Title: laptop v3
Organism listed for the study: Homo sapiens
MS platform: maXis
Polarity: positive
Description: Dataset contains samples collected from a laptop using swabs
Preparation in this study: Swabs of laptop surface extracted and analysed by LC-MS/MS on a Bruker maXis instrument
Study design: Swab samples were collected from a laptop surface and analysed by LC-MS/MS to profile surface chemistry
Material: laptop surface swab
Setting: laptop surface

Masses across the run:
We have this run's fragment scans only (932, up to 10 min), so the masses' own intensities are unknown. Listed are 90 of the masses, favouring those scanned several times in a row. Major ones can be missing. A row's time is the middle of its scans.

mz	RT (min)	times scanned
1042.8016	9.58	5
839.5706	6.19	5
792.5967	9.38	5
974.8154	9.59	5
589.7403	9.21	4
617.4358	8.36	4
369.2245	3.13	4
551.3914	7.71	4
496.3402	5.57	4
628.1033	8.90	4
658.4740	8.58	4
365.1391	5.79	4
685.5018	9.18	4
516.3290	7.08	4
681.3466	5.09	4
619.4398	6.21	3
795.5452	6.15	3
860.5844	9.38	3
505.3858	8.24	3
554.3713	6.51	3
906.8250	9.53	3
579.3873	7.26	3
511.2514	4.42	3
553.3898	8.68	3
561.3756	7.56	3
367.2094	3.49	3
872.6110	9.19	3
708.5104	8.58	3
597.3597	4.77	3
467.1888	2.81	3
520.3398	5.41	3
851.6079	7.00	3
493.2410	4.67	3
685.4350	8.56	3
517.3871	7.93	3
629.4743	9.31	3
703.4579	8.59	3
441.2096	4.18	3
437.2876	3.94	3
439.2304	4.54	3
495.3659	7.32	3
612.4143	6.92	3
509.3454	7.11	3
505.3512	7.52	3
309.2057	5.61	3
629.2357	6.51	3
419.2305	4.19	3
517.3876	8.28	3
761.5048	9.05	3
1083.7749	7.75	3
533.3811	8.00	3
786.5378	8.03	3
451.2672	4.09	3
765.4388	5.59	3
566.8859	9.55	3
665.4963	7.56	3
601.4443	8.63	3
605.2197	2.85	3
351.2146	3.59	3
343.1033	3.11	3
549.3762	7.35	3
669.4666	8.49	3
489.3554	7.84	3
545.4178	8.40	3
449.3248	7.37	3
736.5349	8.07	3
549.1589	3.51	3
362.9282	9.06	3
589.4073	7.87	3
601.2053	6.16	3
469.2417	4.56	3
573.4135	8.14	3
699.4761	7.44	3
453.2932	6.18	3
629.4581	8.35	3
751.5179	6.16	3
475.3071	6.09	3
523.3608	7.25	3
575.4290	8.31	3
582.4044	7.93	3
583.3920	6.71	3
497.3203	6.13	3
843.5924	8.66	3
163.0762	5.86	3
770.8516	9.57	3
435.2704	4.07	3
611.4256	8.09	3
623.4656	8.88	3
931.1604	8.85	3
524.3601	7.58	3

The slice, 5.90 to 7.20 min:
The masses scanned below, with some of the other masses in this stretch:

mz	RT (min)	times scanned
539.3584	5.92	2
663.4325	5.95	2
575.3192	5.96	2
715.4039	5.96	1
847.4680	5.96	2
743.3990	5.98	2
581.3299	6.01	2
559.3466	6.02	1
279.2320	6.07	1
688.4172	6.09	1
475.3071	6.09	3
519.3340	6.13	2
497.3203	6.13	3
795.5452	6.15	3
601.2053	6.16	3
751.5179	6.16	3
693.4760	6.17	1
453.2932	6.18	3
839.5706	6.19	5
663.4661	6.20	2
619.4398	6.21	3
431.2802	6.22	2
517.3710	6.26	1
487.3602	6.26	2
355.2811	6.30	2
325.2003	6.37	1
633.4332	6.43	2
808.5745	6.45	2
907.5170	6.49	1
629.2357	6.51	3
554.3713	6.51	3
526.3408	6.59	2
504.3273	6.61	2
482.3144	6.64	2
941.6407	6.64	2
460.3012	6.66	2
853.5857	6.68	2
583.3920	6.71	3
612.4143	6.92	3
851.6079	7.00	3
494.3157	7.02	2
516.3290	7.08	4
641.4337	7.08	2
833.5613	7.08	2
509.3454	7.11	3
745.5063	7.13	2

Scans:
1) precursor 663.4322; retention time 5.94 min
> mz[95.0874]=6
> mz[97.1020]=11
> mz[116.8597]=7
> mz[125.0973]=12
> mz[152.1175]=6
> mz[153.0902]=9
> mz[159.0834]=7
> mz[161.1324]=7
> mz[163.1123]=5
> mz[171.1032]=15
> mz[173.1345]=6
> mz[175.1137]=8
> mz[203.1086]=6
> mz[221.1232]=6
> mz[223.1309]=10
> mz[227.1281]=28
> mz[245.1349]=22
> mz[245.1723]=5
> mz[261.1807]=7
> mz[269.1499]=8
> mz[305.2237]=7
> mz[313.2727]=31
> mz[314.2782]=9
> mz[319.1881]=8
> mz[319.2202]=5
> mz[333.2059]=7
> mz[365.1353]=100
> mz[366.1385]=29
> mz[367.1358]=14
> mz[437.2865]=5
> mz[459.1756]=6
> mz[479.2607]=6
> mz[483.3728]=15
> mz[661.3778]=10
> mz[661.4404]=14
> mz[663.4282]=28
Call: Low-mass fragments fit 163.1123 C11H15O+, 161.1324 C12H17+, 152.1175 C8H14N3+, 97.1020 C7H13+. No confident formula. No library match.

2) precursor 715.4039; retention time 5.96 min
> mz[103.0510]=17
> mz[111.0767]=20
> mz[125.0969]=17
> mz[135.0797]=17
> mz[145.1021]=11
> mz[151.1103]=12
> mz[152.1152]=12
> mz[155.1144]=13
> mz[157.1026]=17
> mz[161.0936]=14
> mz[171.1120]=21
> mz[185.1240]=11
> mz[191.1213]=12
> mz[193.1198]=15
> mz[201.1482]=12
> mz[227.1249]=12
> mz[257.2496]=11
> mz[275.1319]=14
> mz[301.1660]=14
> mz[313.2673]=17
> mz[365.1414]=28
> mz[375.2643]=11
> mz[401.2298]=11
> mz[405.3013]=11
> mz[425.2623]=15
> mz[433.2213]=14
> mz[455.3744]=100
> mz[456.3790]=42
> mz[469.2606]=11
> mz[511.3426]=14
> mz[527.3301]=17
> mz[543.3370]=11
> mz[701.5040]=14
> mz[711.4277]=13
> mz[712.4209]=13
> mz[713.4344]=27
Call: Low-mass fragments fit 145.1021 C11H13+, 125.0969 C8H13O+. No confident formula. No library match.

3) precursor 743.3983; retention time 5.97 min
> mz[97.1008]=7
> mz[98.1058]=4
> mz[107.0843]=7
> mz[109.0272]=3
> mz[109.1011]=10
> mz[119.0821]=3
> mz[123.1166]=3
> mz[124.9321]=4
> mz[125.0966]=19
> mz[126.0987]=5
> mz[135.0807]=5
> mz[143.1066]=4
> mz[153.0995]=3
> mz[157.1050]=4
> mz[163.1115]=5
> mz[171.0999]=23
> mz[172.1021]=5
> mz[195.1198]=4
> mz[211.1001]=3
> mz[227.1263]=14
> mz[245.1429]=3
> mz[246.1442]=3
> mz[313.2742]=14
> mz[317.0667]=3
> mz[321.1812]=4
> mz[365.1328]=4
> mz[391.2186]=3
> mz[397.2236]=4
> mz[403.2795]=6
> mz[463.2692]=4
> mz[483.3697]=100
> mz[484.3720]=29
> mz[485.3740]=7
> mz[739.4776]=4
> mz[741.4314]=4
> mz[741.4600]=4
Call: A weak lead: PI 25:1;O2, C34H63O15P, [M+H]+.
Peaks: 483.3697 = C28H51O6+; 463.2692 = C19H44O10P+; 321.1812 = C15H30O5P+; 313.2742 = C19H37O3+; 227.1263 = C12H19O4+; 163.1115 = C11H15O+; 143.1066 = C8H15O2+; 135.0807 = C9H11O+; 125.0966 = C8H13O+; 109.1011 = C8H13+; 97.1008 = C7H13+

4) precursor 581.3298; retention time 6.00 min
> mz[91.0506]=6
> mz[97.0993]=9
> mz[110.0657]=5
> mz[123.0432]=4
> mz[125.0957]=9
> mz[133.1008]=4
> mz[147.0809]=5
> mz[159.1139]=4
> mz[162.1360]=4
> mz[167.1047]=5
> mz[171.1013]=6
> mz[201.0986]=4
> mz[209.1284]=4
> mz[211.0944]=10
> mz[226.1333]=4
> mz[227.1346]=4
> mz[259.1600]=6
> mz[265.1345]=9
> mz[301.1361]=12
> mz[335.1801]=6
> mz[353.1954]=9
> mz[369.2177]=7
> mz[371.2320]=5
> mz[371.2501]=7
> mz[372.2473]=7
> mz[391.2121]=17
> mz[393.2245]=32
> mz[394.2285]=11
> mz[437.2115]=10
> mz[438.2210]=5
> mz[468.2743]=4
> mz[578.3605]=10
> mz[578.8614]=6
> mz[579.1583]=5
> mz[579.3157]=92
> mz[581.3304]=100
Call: Ion formula probably C29H50NaO10+. This scan alone may not settle the call.

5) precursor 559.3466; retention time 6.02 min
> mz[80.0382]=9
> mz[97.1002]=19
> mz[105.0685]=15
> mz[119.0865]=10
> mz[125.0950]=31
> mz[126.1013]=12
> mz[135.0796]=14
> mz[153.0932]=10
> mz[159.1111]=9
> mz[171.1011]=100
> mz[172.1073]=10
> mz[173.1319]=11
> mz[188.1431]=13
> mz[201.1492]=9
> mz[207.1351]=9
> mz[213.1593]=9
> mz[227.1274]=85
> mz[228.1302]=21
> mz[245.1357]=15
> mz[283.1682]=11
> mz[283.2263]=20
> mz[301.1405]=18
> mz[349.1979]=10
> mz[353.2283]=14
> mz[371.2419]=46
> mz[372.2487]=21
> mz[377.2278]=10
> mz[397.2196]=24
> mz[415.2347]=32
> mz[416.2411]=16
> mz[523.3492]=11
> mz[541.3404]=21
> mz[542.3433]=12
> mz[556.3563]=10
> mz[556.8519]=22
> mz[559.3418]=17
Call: Ion formula probably C29H51O10+.
Peaks: 559.3418 = C29H51O10+ (precursor); 542.3433 = C29H50O9+•; 541.3404 = C29H49O9+ (loss of H2O); 416.2411 = C21H36O8+•; 415.2347 = C21H35O8+; 397.2196 = C21H33O7+; 371.2419 = C20H35O6+; 283.2263 = C17H31O3+; 283.1682 = C19H23O2+; 227.1274 = C12H19O4+; 201.1492 = C11H21O3+; 173.1319 = C13H17+; 171.1011 = C9H15O3+; 135.0796 = C9H11O+; 125.0950 = C8H13O+; 119.0865 = C9H11+; 97.1002 = C7H13+

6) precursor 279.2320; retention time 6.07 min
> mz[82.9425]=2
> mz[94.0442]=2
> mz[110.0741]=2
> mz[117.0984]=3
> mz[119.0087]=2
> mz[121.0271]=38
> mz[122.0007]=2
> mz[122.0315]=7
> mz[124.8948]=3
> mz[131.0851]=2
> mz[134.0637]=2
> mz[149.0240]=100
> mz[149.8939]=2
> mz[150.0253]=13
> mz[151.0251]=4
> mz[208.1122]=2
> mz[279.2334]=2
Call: Ion formula probably C18H31O2+. This scan alone may not settle the call. Some main peaks are unassigned, so the spectrum may be mixed.

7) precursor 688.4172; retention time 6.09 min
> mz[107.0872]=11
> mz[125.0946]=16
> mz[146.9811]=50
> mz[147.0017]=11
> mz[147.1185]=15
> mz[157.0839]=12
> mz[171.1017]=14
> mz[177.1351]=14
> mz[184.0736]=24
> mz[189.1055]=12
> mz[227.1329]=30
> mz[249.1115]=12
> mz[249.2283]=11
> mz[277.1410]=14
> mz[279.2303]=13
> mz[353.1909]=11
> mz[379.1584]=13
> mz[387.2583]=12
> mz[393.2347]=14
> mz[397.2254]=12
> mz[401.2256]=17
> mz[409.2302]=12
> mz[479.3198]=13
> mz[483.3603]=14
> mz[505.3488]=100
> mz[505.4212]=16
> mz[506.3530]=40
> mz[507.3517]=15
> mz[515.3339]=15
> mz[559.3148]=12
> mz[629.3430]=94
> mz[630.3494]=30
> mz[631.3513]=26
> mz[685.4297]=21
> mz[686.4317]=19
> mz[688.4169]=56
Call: Probably PC 25:1;O2, C33H64NO10P, as [M+Na]+.
Peaks: 688.4169 = C33H64NNaO10P+ (precursor); 629.3430 = C30H55NaO10P+ (loss of C3H9N); 505.4212 = C30H58NaO4+; 505.3488 = C28H50NaO6+; 353.1909 = C26H25O+; 277.1410 = C14H22NaO4+; 249.1115 = C14H17O4+; 171.1017 = C9H15O3+; 157.0839 = C6H14NaO3+; 146.9811 = C2H5NaO4P+; 125.0946 = C6H14NaO+

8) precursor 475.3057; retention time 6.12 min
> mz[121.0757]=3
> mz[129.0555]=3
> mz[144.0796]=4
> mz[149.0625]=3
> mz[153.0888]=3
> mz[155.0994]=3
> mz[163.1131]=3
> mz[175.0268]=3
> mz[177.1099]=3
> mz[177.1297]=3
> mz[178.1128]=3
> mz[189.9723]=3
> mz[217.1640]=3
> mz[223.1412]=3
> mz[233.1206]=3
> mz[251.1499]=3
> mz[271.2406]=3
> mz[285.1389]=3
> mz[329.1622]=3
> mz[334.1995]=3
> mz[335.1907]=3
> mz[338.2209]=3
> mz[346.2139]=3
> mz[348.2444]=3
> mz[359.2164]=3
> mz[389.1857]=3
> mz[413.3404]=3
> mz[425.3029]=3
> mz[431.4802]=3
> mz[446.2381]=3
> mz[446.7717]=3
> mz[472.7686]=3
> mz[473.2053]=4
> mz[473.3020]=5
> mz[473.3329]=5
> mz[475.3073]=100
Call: Ion formula probably C28H43O6+. This scan alone may not settle the call.

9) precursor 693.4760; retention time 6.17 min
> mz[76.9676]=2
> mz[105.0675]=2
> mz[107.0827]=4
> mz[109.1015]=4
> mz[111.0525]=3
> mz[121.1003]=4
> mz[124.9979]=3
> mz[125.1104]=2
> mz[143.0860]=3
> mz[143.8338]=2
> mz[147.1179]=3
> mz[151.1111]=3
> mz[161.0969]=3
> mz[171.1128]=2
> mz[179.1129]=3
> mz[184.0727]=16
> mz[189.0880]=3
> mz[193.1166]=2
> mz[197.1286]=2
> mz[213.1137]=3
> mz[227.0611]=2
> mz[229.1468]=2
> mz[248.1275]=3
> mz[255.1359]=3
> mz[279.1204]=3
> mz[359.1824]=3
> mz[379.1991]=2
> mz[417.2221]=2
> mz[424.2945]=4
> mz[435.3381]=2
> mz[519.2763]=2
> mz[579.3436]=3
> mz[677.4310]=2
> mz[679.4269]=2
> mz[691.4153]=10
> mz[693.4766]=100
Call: Low-mass fragments fit 143.0860 C11H11+, 109.1015 C8H13+. No confident formula. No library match.

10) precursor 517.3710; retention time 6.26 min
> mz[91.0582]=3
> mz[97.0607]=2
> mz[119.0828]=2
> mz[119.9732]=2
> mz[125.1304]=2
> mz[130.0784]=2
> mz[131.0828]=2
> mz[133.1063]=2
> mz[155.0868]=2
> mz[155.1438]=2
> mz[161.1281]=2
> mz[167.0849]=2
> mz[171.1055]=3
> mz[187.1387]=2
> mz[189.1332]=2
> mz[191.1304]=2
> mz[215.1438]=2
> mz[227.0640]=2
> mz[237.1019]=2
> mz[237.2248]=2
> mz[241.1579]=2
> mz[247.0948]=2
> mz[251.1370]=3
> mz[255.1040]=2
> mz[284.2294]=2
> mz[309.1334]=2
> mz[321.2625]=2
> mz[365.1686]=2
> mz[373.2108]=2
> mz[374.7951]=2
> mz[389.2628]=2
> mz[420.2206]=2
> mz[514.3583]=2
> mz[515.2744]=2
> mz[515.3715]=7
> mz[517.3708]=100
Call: Low-mass fragments fit 155.1438 C10H19O+. No confident formula. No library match.

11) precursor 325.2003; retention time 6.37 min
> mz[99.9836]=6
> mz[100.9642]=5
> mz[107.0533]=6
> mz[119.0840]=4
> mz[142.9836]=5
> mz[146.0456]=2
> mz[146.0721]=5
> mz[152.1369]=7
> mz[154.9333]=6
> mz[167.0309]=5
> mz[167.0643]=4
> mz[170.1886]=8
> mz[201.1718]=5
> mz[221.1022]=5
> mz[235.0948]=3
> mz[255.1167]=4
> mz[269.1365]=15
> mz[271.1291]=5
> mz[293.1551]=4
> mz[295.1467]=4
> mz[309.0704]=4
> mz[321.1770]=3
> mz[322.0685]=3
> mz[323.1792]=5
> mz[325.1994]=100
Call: Ion formula probably C18H29O5+.

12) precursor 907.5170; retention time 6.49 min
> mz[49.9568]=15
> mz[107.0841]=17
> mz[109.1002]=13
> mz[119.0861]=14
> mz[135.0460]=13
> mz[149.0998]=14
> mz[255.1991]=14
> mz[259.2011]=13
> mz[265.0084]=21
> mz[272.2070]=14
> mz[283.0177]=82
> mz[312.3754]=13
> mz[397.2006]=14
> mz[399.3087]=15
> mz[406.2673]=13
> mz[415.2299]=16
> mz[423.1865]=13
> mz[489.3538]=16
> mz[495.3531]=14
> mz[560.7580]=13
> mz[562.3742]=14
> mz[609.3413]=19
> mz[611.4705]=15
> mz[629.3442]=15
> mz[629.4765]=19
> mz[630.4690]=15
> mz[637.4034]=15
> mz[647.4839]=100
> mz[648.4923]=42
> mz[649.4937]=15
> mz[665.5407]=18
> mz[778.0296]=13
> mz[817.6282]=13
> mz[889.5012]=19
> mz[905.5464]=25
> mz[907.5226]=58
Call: Ion formula probably C45H80O16P+.
Peaks: 907.5226 = C45H80O16P+ (precursor); 889.5012 = C45H78O15P+ (loss of H2O); 648.4923 = C39H68O7+•; 647.4839 = C39H67O7+; 637.4034 = C32H62O10P+; 629.3442 = C32H54O10P+; 609.3413 = C29H54O11P+; 495.3531 = C25H51O9+; 489.3538 = C37H45+; 415.2299 = C21H35O8+; 406.2673 = C31H34+•; 399.3087 = C23H43O5+; 119.0861 = C9H11+; 109.1002 = C8H13+

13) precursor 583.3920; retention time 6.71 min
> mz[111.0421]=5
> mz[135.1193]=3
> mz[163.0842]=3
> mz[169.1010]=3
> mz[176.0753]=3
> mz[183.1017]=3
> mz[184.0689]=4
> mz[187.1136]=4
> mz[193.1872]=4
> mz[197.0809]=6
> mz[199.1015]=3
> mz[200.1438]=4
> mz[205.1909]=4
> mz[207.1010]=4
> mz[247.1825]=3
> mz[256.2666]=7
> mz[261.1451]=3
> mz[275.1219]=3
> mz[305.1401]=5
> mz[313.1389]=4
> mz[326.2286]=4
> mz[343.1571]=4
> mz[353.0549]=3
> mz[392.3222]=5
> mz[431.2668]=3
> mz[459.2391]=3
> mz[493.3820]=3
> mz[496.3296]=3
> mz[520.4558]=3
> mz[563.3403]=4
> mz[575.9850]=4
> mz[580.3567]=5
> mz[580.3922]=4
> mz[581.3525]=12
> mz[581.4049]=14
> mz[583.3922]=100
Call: Low-mass fragments fit 169.1010 C13H13+. No confident formula. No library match.

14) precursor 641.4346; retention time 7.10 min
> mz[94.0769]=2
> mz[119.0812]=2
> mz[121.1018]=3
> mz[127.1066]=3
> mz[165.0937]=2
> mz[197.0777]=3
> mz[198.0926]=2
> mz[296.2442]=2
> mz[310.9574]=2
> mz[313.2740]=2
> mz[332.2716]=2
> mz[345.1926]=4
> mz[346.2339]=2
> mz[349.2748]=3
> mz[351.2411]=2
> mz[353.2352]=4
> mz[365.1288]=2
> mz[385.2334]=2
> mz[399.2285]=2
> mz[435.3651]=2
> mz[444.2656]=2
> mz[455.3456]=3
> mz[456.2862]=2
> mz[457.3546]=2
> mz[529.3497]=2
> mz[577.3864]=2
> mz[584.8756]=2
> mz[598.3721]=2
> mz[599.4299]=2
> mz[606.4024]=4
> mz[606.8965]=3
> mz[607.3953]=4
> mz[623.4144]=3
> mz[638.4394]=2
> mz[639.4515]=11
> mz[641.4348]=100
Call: Low-mass fragments fit 121.1018 C9H13+, 119.0812 C4H11N2O2+. No confident formula. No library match.

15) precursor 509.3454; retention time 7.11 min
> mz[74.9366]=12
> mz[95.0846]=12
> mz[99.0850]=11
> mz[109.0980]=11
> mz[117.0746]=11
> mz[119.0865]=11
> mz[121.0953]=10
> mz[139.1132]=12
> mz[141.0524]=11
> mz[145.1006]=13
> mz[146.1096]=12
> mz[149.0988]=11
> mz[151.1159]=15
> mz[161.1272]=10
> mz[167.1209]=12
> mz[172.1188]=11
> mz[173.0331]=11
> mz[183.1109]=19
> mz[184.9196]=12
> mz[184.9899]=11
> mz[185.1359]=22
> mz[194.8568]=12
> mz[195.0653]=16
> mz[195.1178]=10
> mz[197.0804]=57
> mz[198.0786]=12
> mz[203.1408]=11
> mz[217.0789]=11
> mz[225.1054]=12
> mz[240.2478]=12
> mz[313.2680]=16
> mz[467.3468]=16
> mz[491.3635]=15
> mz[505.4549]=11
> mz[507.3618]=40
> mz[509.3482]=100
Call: Low-mass fragments fit 172.1188 C6H14N5O+, 145.1006 C11H13+, 119.0865 C9H11+. No confident formula. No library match.

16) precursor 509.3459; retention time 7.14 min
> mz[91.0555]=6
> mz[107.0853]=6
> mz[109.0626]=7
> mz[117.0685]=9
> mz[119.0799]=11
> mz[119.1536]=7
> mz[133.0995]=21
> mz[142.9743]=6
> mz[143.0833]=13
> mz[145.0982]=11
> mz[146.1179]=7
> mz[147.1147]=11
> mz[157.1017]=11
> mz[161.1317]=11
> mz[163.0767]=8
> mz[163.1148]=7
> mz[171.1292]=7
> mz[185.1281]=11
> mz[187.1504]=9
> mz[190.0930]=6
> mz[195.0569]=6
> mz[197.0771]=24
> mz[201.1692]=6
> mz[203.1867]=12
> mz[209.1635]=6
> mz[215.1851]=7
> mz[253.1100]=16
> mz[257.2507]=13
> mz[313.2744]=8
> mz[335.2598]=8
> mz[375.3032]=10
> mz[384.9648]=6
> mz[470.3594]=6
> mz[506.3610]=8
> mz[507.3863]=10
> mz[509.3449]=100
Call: Low-mass fragments fit 161.1317 C12H17+, 157.1017 C12H13+, 146.1179 C7H16NO2+, 107.0853 C8H11+. No confident formula. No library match.

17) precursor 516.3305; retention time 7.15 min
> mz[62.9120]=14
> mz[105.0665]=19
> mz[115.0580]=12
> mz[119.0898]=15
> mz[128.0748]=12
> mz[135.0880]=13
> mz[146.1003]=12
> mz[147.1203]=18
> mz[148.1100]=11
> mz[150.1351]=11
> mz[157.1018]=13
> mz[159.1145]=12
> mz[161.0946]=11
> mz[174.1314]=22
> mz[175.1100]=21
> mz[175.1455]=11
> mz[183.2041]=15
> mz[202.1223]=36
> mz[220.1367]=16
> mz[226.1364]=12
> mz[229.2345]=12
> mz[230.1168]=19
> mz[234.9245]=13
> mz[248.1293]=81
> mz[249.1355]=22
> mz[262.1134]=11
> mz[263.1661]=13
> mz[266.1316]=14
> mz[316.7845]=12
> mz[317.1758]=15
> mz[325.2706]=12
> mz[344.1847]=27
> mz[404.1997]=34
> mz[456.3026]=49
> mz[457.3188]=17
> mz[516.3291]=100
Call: C28H47NNaO6+; most likely C28H47NO6 as [M+Na]+. No structure assigned. This scan alone may not settle the call.
Peaks: 516.3291 = C28H47NNaO6+ (precursor); 344.1847 = C18H27NNaO4+; 325.2706 = C18H38NaO3+; 317.1758 = C19H25O4+; 266.1316 = C18H18O2+•; 263.1661 = C19H21N+•; 248.1293 = C14H18NO3+; 230.1168 = C14H16NO2+; 226.1364 = C16H18O+•; 202.1223 = C13H16NO+; 175.1100 = C10H16NaO+; 161.0946 = C9H14NaO+; 157.1018 = C12H13+; 148.1100 = C8H15NNa+

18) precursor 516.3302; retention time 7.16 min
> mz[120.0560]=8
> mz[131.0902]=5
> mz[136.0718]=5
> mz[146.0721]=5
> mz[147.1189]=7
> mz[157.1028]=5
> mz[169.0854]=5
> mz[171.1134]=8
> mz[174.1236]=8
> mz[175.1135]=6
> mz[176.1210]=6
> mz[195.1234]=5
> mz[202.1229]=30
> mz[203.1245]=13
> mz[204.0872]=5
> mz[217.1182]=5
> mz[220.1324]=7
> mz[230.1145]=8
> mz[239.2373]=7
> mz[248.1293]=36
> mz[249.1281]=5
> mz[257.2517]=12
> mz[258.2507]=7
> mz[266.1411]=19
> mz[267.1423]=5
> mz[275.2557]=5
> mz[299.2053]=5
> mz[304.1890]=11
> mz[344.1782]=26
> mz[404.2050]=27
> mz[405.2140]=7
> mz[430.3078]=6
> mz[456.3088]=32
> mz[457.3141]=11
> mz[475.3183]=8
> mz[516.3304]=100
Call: C28H47NNaO6+; most likely C28H47NO6 as [M+Na]+. No structure assigned. This scan alone may not settle the call.
Peaks: 516.3304 = C28H47NNaO6+ (precursor); 456.3088 = C26H43NNaO4+ (loss of C2H4O2); 405.2140 = C20H32NNaO6+•; 404.2050 = C20H31NNaO6+; 249.1281 = C18H17O+; 248.1293 = C14H18NO3+; 239.2373 = C16H31O+; 230.1145 = C12H17NNaO2+; 220.1324 = C13H18NO2+; 204.0872 = C8H14NO5+; 202.1229 = C13H16NO+; 195.1234 = C8H19O5+; 169.0854 = C9H13O3+; 146.0721 = C10H10O+•; 120.0560 = C8H8O+•

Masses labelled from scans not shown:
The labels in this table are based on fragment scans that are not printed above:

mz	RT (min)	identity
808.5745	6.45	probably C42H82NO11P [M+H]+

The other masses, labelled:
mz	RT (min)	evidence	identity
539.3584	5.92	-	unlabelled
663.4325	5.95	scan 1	unlabelled
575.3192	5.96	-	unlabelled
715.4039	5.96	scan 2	unlabelled
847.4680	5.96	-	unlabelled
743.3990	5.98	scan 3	tentatively PI 25:1;O2, C34H63O15P [M+H]+
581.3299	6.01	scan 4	tentatively C29H50NaO10+
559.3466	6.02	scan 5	tentatively C29H51O10+
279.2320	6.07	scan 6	tentatively C18H31O2+ (the spectrum may be mixed)
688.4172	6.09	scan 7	likely PC 25:1;O2, C33H64NO10P [M+Na]+
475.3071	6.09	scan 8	tentatively C28H43O6+, in a PEG-type series, so probably a contaminant
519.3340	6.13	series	probably a PEG-type polymer or detergent, in a series 44.026 Da apart in neutral mass
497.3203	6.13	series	probably a PEG-type polymer or detergent, in a series 44.026 Da apart in neutral mass
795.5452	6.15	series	probably a PEG-type polymer or detergent, in a series 44.026 Da apart in neutral mass
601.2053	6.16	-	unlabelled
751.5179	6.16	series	probably a PEG-type polymer or detergent, in a series 44.026 Da apart in neutral mass
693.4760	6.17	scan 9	unlabelled
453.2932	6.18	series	probably a PEG-type polymer or detergent, in a series 44.026 Da apart in neutral mass
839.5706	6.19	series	probably a PEG-type polymer or detergent, in a series 44.026 Da apart in neutral mass
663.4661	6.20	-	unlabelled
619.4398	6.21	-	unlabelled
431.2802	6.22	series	probably a PEG-type polymer or detergent, in a series 44.026 Da apart in neutral mass
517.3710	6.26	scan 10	unlabelled
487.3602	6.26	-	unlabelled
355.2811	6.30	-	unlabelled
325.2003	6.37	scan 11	tentatively C18H29O5+
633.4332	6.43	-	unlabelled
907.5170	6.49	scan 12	tentatively C45H80O16P+
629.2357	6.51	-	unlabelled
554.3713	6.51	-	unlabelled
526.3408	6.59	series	probably a PEG-type polymer or detergent, in a series 44.026 Da apart in neutral mass
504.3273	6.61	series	probably a PEG-type polymer or detergent, in a series 44.026 Da apart in neutral mass
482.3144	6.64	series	probably a PEG-type polymer or detergent, in a series 44.026 Da apart in neutral mass
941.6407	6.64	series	probably a PEG-type polymer or detergent, in a series 44.026 Da apart in neutral mass
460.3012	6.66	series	probably a PEG-type polymer or detergent, in a series 44.026 Da apart in neutral mass
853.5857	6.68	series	probably a PEG-type polymer or detergent, in a series 44.026 Da apart in neutral mass
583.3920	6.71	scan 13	unlabelled
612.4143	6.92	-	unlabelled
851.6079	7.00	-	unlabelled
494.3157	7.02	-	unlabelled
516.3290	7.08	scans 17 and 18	probably C28H47NO6 [M+Na]+
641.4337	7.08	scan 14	unlabelled
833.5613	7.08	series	probably a PEG-type polymer or detergent, in a series 44.026 Da apart in neutral mass
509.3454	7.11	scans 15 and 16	unlabelled
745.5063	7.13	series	probably a PEG-type polymer or detergent, in a series 44.026 Da apart in neutral mass